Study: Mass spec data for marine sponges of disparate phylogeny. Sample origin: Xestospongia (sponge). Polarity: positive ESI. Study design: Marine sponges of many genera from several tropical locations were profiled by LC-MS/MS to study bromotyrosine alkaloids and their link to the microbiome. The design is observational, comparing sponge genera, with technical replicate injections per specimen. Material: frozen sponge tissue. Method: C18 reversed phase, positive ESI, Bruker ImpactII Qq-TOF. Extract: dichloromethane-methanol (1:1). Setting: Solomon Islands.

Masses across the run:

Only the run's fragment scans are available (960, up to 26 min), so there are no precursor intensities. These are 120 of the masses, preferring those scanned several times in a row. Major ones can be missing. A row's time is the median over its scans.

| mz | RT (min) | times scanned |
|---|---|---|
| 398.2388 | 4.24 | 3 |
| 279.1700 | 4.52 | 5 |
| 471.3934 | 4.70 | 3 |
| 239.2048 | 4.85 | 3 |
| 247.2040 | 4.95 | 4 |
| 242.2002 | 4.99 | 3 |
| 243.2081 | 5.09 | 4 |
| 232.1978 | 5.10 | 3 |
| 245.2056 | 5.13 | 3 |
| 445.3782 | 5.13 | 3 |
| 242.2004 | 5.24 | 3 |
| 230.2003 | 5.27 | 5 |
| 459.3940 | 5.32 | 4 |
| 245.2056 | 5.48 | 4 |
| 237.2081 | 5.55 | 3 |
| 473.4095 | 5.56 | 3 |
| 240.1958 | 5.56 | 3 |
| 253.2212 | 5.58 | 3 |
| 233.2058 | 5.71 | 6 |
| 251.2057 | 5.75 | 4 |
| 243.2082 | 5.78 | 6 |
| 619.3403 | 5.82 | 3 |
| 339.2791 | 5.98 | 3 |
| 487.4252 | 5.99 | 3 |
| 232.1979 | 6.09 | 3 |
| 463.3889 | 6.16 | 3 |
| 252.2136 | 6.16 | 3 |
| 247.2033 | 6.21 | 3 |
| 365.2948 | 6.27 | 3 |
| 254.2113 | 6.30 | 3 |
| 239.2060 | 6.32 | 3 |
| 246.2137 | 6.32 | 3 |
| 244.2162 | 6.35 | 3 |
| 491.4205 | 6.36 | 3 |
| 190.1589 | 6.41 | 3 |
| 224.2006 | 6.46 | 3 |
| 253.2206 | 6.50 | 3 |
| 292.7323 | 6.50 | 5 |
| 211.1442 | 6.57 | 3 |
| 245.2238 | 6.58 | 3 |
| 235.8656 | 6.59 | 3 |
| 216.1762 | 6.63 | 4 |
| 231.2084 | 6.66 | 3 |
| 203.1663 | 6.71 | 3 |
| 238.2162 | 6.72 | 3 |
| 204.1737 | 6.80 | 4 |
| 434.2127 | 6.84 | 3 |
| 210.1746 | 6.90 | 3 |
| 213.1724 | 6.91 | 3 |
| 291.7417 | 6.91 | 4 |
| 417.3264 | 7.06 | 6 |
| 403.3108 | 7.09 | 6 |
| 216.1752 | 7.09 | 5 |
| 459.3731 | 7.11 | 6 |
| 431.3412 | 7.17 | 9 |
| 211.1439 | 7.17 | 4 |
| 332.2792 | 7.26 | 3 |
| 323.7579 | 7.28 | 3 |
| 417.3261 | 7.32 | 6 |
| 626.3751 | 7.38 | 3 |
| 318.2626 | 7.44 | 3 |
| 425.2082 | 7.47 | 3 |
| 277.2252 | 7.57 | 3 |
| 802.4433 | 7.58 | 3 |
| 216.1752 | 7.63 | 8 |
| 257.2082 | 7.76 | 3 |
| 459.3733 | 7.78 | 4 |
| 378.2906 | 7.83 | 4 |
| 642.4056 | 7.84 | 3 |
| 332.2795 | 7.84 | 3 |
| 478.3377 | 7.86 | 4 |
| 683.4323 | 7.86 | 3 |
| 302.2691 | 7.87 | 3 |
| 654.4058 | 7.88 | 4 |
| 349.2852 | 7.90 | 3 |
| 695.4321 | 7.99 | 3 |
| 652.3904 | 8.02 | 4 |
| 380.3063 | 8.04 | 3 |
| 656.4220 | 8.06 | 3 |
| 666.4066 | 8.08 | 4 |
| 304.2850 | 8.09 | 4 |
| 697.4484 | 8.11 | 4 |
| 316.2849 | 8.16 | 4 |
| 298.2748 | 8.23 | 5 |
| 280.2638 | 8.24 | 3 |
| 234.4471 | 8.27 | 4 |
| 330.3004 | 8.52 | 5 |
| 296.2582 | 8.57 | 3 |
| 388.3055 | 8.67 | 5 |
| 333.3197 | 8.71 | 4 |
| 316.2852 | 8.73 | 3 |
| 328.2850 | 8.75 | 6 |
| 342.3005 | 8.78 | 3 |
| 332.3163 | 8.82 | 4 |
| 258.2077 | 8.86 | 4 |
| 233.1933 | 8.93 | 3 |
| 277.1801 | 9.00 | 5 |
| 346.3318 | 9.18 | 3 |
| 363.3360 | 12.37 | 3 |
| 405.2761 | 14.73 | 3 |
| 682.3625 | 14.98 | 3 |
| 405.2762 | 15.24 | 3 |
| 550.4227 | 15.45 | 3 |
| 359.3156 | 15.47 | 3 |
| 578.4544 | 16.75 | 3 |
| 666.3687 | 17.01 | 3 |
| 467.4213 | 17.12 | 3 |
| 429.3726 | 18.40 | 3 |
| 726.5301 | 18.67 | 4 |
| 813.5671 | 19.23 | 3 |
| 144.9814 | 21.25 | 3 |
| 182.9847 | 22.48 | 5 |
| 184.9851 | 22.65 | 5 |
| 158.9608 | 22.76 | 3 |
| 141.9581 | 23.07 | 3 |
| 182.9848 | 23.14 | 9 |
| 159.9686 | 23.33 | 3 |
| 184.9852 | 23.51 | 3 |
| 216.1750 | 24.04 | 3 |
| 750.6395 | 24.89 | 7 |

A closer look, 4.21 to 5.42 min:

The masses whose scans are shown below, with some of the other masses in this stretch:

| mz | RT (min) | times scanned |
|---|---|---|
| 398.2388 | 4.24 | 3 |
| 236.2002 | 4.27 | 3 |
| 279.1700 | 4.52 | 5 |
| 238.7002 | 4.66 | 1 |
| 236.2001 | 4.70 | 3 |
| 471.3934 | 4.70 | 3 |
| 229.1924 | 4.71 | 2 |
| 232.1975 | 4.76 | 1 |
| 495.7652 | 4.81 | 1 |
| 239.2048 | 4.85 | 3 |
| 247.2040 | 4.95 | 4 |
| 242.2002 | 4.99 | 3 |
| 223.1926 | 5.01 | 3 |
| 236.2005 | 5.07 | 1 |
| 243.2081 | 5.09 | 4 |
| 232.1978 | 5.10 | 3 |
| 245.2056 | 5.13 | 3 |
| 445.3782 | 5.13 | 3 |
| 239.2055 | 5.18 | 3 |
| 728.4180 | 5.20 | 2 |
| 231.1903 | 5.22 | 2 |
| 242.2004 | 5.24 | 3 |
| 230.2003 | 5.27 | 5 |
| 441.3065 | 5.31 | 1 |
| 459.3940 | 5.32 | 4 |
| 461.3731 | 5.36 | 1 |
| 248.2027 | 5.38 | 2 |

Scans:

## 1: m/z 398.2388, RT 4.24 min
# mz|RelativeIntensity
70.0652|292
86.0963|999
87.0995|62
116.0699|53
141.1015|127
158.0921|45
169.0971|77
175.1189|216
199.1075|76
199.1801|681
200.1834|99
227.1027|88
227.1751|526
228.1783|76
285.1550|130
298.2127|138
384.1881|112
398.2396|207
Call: By mass alone: 116.0699 C5H10NO2+, 86.0963 C5H12N+, 70.0652 C4H8N+. Possible markers: 86.0963 (leucine or isoleucine immonium), 70.0652 (proline immonium). Formula: undetermined. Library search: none.

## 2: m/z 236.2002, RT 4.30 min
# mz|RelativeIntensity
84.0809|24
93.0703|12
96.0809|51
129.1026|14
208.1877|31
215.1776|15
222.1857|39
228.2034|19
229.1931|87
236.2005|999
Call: Tentative composition C15H26NO+. A better scan would help confirm this.

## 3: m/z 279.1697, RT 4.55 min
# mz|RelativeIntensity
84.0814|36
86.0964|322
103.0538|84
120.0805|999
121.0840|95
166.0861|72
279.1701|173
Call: Tentatively H-Phe-Leu-OH, CC(C)CC(NC(=O)C(N)Cc1ccccc1)C(=O)O or a related isomer (C15H22N2O3, [M+H]+). Likely class: Carboxylic acids and derivatives.
Peaks:
- 279.1701: C15H23N2O3+ (precursor)
- 166.0861: C9H12NO2+
- 103.0538: C8H7+
- 86.0964: C5H12N+

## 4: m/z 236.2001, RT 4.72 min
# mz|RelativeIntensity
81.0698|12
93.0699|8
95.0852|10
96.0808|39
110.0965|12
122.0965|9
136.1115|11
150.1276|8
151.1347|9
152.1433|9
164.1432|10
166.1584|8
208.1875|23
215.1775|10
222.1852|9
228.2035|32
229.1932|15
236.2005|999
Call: Tentative composition C15H26NO+.
Peaks:
- 236.2005: C15H26NO+ (precursor)
- 222.1852: C14H24NO+ (CH2 lost)
- 166.1584: C11H20N+ (C4H6O lost)
- 164.1432: C11H18N+ (C4H8O lost)
- 152.1433: C10H18N+ (C5H8O lost)
- 150.1276: C10H16N+ (C5H10O lost)
- 136.1115: C9H14N+
- 122.0965: C8H12N+
- 110.0965: C7H12N+
- 96.0808: C6H10N+
- 95.0852: C7H11+
- 93.0699: C7H9+
- 81.0698: C6H9+

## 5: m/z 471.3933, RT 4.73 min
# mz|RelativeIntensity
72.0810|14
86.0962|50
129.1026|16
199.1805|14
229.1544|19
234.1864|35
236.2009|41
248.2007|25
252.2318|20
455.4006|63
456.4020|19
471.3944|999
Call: The ion at 236.2009 would be the monomer if this is a proton-bound dimer. Ranked ion formulas (unconfirmed): C30H51N2O2+, score 0.62. If right, neutral C30H50N2O2, [M+H]+. Assuming C30H51N2O2+: peaks explained: 252.2318 C16H30NO+, 248.2007 C16H26NO+, 236.2009 C15H26NO+, 234.1864 C15H24NO+, 199.1805 C11H23N2O+, 129.1026 C6H13N2O+, 86.0962 C5H12N+, 72.0810 C4H10N+. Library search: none.

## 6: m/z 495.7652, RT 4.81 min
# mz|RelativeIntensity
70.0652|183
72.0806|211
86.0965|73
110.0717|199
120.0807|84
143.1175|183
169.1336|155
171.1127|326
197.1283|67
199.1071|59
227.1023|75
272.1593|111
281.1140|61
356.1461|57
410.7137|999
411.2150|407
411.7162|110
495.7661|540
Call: By mass alone: 86.0965 C5H12N+, 72.0806 C4H10N+, 70.0652 C4H8N+. Possible markers: 70.0652 (proline immonium). Formula: undetermined. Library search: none.

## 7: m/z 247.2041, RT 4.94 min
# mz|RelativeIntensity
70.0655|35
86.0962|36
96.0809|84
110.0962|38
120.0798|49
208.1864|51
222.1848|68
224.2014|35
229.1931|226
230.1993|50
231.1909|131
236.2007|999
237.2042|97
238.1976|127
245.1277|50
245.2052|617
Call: Losses from the precursor: H2O to 229.1931. Formula: undetermined. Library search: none.

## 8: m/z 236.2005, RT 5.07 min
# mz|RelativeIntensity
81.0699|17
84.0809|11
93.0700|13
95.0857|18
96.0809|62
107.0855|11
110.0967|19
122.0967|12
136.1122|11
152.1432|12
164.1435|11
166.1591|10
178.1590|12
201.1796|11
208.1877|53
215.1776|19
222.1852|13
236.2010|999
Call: Tentative composition C15H26NO+.
Peaks:
- 236.2010: C15H26NO+ (precursor)
- 222.1852: C14H24NO+ (CH2 lost)
- 178.1590: C12H20N+ (C3H6O lost)
- 166.1591: C11H20N+ (C4H6O lost)
- 164.1435: C11H18N+ (C4H8O lost)
- 152.1432: C10H18N+ (C5H8O lost)
- 136.1122: C9H14N+
- 122.0967: C8H12N+
- 110.0967: C7H12N+
- 107.0855: C8H11+
- 96.0809: C6H10N+
- 95.0857: C7H11+
- 93.0700: C7H9+
- 84.0809: C5H10N+
- 81.0699: C6H9+

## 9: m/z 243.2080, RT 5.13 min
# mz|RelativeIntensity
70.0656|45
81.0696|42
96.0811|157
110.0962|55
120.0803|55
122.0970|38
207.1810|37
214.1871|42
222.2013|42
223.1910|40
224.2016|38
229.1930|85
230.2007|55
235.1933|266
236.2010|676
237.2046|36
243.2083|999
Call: By mass alone: 110.0962 C7H12N+, 96.0811 C6H10N+, 81.0696 C6H9+, 70.0656 C4H8N+. Formula: undetermined. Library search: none.

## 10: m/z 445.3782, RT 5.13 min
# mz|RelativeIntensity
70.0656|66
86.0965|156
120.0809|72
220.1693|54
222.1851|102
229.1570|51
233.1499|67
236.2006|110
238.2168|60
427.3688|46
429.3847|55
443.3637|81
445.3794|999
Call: C28H49N2O2+; most likely C28H48N2O2 as [M+H]+. No structure assigned.
Peaks:
- 445.3794: C28H49N2O2+ (precursor)
- 427.3688: C28H47N2O+ (H2O lost)
- 238.2168: C15H28NO+
- 236.2006: C15H26NO+
- 229.1570: C16H21O+
- 222.1851: C14H24NO+
- 220.1693: C14H22NO+
- 86.0965: C5H12N+
- 70.0656: C4H8N+

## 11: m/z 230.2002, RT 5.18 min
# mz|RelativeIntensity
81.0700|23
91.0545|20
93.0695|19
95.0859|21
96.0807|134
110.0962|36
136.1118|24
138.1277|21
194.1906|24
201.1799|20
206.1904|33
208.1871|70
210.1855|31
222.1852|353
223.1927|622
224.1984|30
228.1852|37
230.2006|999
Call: Formula: undetermined. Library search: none.

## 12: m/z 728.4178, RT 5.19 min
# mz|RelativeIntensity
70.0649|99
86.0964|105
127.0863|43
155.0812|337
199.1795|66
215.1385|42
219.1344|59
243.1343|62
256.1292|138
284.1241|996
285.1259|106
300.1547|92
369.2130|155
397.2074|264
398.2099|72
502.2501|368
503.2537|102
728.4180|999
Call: By mass alone: 86.0964 C5H12N+, 70.0649 C4H8N+. Formula: undetermined. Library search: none.

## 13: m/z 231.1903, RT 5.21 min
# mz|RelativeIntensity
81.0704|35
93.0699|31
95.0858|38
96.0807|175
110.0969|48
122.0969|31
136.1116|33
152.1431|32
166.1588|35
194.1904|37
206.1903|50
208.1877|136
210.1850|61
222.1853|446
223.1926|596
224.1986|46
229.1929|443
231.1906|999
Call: Formula: undetermined. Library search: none.

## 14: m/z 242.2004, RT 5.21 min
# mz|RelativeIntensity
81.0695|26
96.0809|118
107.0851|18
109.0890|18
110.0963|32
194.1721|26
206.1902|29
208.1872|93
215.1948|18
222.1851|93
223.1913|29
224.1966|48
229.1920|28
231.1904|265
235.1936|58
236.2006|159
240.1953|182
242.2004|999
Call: Formula: undetermined. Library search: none.

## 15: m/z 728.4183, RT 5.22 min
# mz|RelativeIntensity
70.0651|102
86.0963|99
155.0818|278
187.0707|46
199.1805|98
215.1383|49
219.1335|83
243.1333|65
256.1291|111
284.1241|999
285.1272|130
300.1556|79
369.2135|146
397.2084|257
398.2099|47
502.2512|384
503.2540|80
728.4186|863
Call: By mass alone: 86.0963 C5H12N+, 70.0651 C4H8N+. Formula: undetermined. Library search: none.

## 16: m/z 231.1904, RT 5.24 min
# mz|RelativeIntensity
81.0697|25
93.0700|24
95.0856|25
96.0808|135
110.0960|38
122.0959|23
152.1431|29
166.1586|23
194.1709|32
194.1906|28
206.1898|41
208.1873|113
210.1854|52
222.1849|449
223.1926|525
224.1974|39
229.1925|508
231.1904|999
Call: Formula: undetermined. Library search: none.

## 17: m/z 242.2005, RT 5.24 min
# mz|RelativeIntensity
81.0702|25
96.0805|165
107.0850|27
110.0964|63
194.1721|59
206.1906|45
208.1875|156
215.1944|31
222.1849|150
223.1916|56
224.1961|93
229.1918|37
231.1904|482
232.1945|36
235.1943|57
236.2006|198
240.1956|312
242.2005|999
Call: Formula: undetermined. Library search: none.

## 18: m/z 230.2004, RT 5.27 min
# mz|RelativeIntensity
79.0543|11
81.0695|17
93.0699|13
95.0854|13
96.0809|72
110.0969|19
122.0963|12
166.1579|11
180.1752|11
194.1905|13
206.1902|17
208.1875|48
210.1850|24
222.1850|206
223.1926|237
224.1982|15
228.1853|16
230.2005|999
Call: Formula: undetermined. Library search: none.

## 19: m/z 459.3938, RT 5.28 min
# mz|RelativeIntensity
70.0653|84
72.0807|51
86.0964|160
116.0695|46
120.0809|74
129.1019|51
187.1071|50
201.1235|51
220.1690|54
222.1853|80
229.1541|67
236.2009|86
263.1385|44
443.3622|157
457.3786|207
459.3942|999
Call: C29H51N2O2+; most likely C29H50N2O2 as [M+H]+. No structure assigned.
Chance of each structure for C29H50N2O2 [M+H]+:
- 0.08 CC1CN2C3CCCCCC4OC5C(CCCCCC(C1=O)C2CCC3)CCCN5CC4C (in silico)
- 0.06 CC12CC(N3CCCCC3)C(O)CC1CCC1C2CCC2(C)C(O)C(N3CCCCC3)CC12
- 0.03 CC1CN2CCCC3CCCCCCC4CCN5CCCC(=C5O4)CCCCCCC1OC32 (in silico)
- 0.83 something else
Peaks:
- 459.3942: C29H51N2O2+ (precursor)
- 443.3622: C28H47N2O2+ (CH4 lost)
- 236.2009: C15H26NO+
- 222.1853: C14H24NO+
- 220.1690: C14H22NO+
- 129.1019: C6H13N2O+
- 116.0695: C5H10NO2+
- 86.0964: C5H12N+
- 72.0807: C4H10N+
- 70.0653: C4H8N+

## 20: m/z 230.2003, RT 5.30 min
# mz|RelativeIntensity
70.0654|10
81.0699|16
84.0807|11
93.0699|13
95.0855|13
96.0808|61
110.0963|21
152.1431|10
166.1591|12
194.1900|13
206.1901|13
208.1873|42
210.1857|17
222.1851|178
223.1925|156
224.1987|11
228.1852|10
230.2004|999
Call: Formula: undetermined. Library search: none.

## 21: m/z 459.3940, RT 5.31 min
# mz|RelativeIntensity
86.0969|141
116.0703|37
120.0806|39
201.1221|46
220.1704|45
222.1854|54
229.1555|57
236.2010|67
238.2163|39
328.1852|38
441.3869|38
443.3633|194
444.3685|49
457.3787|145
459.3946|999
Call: C29H51N2O2+; most likely C29H50N2O2 as [M+H]+. No structure assigned.
Chance of each structure for C29H50N2O2 [M+H]+:
- 0.08 CC1CN2C3CCCCCC4OC5C(CCCCCC(C1=O)C2CCC3)CCCN5CC4C (in silico)
- 0.06 CC12CC(N3CCCCC3)C(O)CC1CCC1C2CCC2(C)C(O)C(N3CCCCC3)CC12
- 0.03 CC1CN2CCCC3CCCCCCC4CCN5CCCC(=C5O4)CCCCCCC1OC32 (in silico)
- 0.83 something else
Peaks:
- 459.3946: C29H51N2O2+ (precursor)
- 443.3633: C28H47N2O2+ (CH4 lost)
- 441.3869: C29H49N2O+ (H2O lost)
- 238.2163: C15H28NO+
- 236.2010: C15H26NO+
- 222.1854: C14H24NO+
- 220.1704: C14H22NO+
- 116.0703: C5H10NO2+
- 86.0969: C5H12N+

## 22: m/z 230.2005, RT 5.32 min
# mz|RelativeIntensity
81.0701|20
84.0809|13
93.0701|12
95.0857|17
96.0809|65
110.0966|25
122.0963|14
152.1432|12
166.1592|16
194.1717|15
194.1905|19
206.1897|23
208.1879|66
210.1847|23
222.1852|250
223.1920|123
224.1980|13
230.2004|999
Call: Formula: undetermined. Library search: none.

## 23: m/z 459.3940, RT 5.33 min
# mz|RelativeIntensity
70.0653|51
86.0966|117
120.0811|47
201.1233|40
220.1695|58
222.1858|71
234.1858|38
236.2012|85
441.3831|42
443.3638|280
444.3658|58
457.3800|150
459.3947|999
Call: C29H51N2O2+; most likely C29H50N2O2 as [M+H]+. No structure assigned.
Chance of each structure for C29H50N2O2 [M+H]+:
- 0.08 CC1CN2C3CCCCCC4OC5C(CCCCCC(C1=O)C2CCC3)CCCN5CC4C (in silico)
- 0.06 CC12CC(N3CCCCC3)C(O)CC1CCC1C2CCC2(C)C(O)C(N3CCCCC3)CC12
- 0.03 CC1CN2CCCC3CCCCCCC4CCN5CCCC(=C5O4)CCCCCCC1OC32 (in silico)
- 0.83 something else
Peaks:
- 459.3947: C29H51N2O2+ (precursor)
- 443.3638: C28H47N2O2+ (CH4 lost)
- 441.3831: C29H49N2O+ (H2O lost)
- 236.2012: C15H26NO+
- 234.1858: C15H24NO+
- 222.1858: C14H24NO+
- 220.1695: C14H22NO+
- 86.0966: C5H12N+
- 70.0653: C4H8N+

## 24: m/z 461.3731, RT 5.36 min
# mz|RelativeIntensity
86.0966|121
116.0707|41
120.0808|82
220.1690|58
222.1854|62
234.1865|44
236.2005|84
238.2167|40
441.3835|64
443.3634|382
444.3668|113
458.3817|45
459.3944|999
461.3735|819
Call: C28H49N2O3+; most likely C28H48N2O3 as [M+H]+. No structure assigned.

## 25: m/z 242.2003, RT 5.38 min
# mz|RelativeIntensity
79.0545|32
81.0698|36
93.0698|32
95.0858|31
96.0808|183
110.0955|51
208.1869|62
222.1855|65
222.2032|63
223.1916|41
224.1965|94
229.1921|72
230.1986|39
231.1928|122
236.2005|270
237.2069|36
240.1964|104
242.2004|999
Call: Formula: undetermined. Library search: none.

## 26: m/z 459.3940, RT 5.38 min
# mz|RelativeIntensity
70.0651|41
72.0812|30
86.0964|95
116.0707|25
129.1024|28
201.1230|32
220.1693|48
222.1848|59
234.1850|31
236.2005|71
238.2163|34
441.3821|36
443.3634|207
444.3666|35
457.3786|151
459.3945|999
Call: C29H51N2O2+; most likely C29H50N2O2 as [M+H]+. No structure assigned.
Chance of each structure for C29H50N2O2 [M+H]+:
- 0.08 CC1CN2C3CCCCCC4OC5C(CCCCCC(C1=O)C2CCC3)CCCN5CC4C (in silico)
- 0.06 CC12CC(N3CCCCC3)C(O)CC1CCC1C2CCC2(C)C(O)C(N3CCCCC3)CC12
- 0.03 CC1CN2CCCC3CCCCCCC4CCN5CCCC(=C5O4)CCCCCCC1OC32 (in silico)
- 0.83 something else
Peaks:
- 459.3945: C29H51N2O2+ (precursor)
- 443.3634: C28H47N2O2+ (CH4 lost)
- 441.3821: C29H49N2O+ (H2O lost)
- 238.2163: C15H28NO+
- 236.2005: C15H26NO+
- 234.1850: C15H24NO+
- 222.1848: C14H24NO+
- 220.1693: C14H22NO+
- 129.1024: C6H13N2O+
- 116.0707: C5H10NO2+
- 86.0964: C5H12N+
- 72.0812: C4H10N+
- 70.0651: C4H8N+

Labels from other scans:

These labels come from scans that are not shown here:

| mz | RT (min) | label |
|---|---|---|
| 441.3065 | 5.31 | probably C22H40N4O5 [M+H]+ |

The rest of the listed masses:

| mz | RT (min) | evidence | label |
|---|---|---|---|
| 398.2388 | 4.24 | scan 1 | unknown |
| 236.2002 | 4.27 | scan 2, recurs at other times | tentatively C15H26NO+ (perhaps background, or a peak's tail) |
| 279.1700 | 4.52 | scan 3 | tentatively H-Phe-Leu-OH or an isomer, C15H22N2O3 [M+H]+ |
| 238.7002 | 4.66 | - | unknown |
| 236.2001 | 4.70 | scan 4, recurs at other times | tentatively C15H26NO+ (perhaps background, or a peak's tail) |
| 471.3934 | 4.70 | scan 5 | unknown |
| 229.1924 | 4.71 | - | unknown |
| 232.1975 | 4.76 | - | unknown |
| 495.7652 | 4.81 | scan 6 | unknown |
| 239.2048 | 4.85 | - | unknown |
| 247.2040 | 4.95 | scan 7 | unknown |
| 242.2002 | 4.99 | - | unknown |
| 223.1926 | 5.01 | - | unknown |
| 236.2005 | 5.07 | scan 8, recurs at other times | tentatively C15H26NO+ (perhaps background, or a peak's tail) |
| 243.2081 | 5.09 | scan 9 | unknown |
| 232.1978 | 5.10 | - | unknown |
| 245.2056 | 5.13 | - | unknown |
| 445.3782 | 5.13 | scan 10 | probably C28H48N2O2 [M+H]+ |
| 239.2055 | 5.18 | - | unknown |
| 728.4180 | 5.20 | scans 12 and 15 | unknown |
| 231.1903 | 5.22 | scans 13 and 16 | unknown |
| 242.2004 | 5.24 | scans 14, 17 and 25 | unknown |
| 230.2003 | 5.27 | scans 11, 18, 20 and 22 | unknown |
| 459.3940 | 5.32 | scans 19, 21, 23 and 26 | probably C29H50N2O2 [M+H]+ |
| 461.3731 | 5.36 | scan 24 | probably C28H48N2O3 [M+H]+ |
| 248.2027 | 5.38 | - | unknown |